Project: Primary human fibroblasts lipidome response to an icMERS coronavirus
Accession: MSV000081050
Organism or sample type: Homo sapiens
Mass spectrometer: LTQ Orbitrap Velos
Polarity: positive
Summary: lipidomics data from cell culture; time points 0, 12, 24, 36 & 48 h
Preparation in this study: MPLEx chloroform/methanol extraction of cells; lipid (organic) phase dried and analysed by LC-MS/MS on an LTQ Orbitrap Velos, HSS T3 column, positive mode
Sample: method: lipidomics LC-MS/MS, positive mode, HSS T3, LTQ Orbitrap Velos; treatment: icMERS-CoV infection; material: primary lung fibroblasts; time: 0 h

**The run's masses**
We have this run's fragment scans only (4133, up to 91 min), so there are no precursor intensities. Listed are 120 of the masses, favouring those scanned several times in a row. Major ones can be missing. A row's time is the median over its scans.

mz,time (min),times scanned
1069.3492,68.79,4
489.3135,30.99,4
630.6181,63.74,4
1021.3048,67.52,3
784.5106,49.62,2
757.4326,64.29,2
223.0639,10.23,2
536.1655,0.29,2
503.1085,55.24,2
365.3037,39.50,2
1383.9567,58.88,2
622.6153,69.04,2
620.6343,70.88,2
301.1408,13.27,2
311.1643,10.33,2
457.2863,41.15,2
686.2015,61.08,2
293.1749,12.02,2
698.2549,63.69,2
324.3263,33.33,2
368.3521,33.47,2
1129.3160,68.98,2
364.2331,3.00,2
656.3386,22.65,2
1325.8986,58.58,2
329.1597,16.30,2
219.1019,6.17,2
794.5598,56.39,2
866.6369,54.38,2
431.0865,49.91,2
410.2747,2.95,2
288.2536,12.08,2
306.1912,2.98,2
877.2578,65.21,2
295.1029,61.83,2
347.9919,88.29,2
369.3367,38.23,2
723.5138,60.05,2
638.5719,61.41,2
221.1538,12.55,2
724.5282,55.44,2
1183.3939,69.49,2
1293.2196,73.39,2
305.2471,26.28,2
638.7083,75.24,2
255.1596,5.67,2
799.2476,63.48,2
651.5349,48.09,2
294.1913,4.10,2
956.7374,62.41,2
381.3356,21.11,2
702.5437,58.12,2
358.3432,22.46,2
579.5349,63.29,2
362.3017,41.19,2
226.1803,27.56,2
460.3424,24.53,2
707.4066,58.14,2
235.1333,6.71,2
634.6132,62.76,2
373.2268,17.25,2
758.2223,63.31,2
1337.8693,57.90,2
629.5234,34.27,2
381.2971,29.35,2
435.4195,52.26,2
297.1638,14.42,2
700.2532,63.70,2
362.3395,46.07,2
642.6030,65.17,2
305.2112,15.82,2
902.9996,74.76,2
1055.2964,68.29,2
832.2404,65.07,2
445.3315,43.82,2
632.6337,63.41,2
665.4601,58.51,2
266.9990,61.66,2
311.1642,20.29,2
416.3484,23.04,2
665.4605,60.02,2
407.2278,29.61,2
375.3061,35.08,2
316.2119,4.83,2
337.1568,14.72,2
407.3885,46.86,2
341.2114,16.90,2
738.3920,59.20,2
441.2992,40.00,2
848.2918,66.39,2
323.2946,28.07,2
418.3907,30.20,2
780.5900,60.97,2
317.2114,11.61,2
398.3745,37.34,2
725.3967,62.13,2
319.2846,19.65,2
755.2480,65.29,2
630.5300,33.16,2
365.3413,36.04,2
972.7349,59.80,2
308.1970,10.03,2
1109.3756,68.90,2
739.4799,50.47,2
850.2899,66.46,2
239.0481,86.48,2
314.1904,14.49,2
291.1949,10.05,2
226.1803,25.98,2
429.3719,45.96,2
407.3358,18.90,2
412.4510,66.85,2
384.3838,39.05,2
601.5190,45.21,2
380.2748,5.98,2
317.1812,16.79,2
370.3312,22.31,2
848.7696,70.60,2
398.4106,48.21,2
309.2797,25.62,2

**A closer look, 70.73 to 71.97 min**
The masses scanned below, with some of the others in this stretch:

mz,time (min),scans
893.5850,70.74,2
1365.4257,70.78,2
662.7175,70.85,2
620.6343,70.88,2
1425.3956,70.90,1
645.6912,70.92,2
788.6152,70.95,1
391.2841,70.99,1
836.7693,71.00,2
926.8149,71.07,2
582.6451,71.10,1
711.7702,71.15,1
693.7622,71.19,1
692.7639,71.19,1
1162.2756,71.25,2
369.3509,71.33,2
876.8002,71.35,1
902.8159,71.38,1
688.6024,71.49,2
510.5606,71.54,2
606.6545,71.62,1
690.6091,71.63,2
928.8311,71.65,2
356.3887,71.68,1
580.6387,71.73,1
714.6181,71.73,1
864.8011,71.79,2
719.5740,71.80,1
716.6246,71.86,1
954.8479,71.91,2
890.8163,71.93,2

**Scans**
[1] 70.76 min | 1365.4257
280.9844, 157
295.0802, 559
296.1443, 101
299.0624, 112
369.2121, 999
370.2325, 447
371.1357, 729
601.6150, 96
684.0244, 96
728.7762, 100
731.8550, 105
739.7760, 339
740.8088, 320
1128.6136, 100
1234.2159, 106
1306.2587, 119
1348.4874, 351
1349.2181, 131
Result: Reads as siloxane background ion. A better scan would help confirm this.

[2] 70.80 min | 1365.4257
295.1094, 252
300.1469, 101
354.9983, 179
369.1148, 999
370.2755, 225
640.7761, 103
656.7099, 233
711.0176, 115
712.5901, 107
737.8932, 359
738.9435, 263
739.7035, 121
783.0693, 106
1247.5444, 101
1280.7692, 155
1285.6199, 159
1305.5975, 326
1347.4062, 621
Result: Reads as siloxane background ion. A better scan would help confirm this.

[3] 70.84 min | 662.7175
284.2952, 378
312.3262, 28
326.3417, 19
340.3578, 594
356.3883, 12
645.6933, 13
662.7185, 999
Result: Ion formula probably C45H92NO+.

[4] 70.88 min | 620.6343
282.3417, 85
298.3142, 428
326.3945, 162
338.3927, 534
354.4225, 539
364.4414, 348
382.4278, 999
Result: Ion formula probably C41H82NO2+. Much of the strong signal is not assigned to this ion.

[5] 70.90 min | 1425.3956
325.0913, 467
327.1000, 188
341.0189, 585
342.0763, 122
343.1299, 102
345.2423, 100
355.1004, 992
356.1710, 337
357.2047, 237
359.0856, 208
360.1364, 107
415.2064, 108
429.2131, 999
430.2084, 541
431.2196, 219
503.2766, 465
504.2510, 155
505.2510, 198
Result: Reads as siloxane background ion. A better scan would help confirm this.

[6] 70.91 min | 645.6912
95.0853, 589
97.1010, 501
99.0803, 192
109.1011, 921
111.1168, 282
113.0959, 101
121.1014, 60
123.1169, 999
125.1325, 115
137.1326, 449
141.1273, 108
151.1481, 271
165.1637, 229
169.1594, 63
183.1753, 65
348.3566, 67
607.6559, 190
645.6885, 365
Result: Ion formula probably C45H89O+.

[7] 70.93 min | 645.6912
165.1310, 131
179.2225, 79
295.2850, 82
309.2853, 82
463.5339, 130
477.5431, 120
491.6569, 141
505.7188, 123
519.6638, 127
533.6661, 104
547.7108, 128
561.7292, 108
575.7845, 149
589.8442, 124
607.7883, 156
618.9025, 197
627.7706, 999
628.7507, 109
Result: Reads as inorganic or metal-containing ion.

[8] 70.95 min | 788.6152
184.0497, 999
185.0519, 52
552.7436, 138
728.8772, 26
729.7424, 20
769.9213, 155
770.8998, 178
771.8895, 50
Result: Ion formula probably C44H87NO8P+.

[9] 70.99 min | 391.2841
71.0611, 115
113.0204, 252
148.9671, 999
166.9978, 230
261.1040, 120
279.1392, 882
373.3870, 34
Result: Ion formula probably C24H39O4+. A better scan would help confirm this. Much of the strong signal is not assigned to this ion.

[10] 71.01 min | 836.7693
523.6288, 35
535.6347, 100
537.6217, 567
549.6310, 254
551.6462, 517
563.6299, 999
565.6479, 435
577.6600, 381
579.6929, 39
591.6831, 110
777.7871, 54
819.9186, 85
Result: Ion formula C52H102NO6+; adduct and structure open. A better scan would help confirm this.

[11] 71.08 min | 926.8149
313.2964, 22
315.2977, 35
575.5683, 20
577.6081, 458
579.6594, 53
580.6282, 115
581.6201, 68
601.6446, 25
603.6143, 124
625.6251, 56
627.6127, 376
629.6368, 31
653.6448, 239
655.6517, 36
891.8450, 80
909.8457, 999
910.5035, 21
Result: Ion formula probably C59H108NO6+.

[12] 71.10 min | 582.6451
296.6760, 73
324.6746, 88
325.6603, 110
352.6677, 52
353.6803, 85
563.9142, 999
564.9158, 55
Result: Reads as inorganic or metal-containing ion.

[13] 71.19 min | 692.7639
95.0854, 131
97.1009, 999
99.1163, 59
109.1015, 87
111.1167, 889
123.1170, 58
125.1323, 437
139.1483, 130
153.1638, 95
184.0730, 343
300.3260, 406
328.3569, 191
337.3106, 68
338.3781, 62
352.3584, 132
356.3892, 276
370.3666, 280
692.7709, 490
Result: By mass alone: 139.1483 C10H19+, 125.1323 C9H17+, 111.1167 C8H15+, 97.1009 C7H13+, 95.0854 C7H11+. Tentative formulas, best first: C47H98NO+ 0.37.

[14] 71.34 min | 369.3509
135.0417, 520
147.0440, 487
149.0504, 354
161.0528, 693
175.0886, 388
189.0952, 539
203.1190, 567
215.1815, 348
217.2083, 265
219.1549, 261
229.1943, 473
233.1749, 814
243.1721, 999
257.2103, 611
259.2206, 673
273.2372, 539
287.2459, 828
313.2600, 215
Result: Ion formula C27H45+; adduct and structure open. A better scan would help confirm this. Much of the strong signal is not assigned to this ion.

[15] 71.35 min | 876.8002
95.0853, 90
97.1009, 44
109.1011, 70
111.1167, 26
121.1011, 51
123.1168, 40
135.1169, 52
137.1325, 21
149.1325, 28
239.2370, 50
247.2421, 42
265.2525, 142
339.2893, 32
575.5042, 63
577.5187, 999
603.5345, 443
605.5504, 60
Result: Lipid: TG 52:2 (C55H102O6, [M+NH4]+).

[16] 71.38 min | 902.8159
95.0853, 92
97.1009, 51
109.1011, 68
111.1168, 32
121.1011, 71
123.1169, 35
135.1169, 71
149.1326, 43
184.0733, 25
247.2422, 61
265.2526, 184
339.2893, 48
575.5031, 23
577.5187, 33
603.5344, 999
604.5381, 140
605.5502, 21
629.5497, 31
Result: Lipid: TG 54:3 (C57H104O6, [M+NH4]+).

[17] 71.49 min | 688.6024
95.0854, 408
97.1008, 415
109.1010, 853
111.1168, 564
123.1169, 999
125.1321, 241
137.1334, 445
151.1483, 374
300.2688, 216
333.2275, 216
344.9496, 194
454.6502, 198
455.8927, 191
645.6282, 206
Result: Ion formula probably C47H78NO2+.

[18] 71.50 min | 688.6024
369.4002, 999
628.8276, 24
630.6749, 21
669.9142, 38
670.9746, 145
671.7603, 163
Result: Ion formula probably C47H78NO2+. A better scan would help confirm this.

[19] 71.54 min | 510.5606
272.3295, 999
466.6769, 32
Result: Ion formula C34H72NO+; adduct and structure open. A better scan would help confirm this. Much of the strong signal is not assigned to this ion.

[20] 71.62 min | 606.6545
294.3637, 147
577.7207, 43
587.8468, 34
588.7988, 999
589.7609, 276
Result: Reads as inorganic or metal-containing ion. A better scan would help confirm this.

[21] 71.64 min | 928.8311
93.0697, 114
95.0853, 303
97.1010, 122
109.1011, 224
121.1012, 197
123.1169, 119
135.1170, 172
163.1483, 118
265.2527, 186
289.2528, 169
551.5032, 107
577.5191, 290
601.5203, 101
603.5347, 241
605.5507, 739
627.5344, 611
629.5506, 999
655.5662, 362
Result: Lipid: TG 56:4 (C59H106O6, [M+NH4]+). Only the total of carbons and double bonds is known.

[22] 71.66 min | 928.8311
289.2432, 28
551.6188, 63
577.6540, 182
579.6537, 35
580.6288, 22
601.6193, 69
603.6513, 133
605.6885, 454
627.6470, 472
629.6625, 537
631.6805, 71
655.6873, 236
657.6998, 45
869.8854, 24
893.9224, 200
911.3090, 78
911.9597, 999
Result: Ion formula C59H110NO6+; adduct and structure open.

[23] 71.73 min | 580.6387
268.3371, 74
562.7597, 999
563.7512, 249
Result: Reads as inorganic or metal-containing ion.

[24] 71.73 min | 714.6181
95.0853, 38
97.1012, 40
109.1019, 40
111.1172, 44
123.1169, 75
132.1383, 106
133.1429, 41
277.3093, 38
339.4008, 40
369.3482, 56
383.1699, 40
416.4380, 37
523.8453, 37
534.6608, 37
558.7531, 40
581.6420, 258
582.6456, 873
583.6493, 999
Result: Ion formula probably C49H80NO2+. Much of the strong signal is not assigned to this ion.

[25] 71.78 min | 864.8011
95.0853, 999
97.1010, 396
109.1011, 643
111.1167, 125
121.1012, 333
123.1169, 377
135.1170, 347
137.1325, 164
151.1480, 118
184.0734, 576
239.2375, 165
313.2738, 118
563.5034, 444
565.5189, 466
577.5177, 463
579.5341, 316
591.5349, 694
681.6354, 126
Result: Lipid: TG 51:1 (C54H102O6, [M+NH4]+).

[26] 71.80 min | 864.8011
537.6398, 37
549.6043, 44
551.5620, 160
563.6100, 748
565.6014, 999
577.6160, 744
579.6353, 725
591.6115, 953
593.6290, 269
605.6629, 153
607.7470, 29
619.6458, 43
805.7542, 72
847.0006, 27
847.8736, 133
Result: Ion formula probably C54H106NO6+.

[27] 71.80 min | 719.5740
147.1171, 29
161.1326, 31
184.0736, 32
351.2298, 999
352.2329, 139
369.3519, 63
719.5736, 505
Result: Probably CE 22:6, C49H76O2, as [M+Na]+.

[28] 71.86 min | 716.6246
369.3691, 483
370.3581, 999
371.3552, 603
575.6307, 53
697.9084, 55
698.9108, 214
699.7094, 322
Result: Ion formula probably C49H80NO2+. The selected precursor is its M+2 isotope peak.

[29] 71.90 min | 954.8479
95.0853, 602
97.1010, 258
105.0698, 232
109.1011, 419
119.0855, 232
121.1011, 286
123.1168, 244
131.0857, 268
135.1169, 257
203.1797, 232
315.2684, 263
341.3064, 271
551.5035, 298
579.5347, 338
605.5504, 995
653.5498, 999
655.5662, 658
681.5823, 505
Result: Lipid: TG 58:5 (C61H108O6, [M+NH4]+).

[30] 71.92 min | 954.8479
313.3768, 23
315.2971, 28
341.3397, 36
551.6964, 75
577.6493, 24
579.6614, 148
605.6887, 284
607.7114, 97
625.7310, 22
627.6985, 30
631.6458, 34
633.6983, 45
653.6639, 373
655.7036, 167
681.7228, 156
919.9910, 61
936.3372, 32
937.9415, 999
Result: Ion formula probably C61H112NO6+. A better scan would help confirm this.

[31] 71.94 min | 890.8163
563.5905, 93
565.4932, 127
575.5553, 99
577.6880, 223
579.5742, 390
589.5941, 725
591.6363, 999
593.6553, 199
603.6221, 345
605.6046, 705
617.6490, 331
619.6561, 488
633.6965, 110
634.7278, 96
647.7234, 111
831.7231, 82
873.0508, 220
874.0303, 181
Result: Ion formula probably C56H108NO6+.

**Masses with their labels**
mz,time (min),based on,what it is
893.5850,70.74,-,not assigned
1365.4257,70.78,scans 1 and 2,probably a siloxane background ion
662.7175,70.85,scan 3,tentatively C45H92NO+
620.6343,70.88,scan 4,tentatively C41H82NO2+ (the spectrum may be mixed)
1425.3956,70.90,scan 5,probably a siloxane background ion
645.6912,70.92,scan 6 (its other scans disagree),tentatively C45H89O+
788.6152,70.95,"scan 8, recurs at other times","tentatively C44H87NO8P+ (perhaps background, or a peak's tail)"
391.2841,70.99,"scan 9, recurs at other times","tentatively C24H39O4+ (the spectrum may be mixed) (perhaps background, or a peak's tail)"
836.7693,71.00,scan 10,probably C52H102NO6+
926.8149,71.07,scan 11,tentatively C59H108NO6+
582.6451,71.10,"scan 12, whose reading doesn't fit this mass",not assigned
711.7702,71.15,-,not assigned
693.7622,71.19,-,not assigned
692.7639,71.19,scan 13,not assigned
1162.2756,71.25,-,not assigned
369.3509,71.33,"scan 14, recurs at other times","probably C27H45+ (the spectrum may be mixed) (perhaps background, or a peak's tail)"
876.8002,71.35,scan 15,"TG 52:2, C55H102O6 [M+NH4]+"
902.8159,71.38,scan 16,"TG 54:3, C57H104O6 [M+NH4]+"
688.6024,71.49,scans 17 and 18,tentatively C47H78NO2+
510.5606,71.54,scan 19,probably C34H72NO+ (the spectrum may be mixed)
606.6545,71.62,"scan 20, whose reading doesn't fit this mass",not assigned
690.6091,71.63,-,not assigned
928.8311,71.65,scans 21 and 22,"TG 56:4, C59H106O6 [M+NH4]+"
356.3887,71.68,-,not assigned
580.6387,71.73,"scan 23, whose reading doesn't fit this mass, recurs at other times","not assigned (perhaps background, or a peak's tail)"
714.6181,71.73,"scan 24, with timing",probably [M+NH4]+ of the molecule that gives 719.5740 (likely CE 22:6)
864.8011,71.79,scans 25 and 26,"TG 51:1, C54H102O6 [M+NH4]+"
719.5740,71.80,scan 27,"likely CE 22:6, C49H76O2 [M+Na]+"
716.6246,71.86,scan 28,perhaps an isotope peak of C49H80NO2+
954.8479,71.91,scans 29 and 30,"TG 58:5, C61H108O6 [M+NH4]+"
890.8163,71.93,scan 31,tentatively C56H108NO6+

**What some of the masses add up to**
- At 71.80 min, 2 masses probably come from one molecule, likely CE 22:6 (C49H76O2): 719.5740 [M+Na]+ and 714.6181 [M+NH4]+.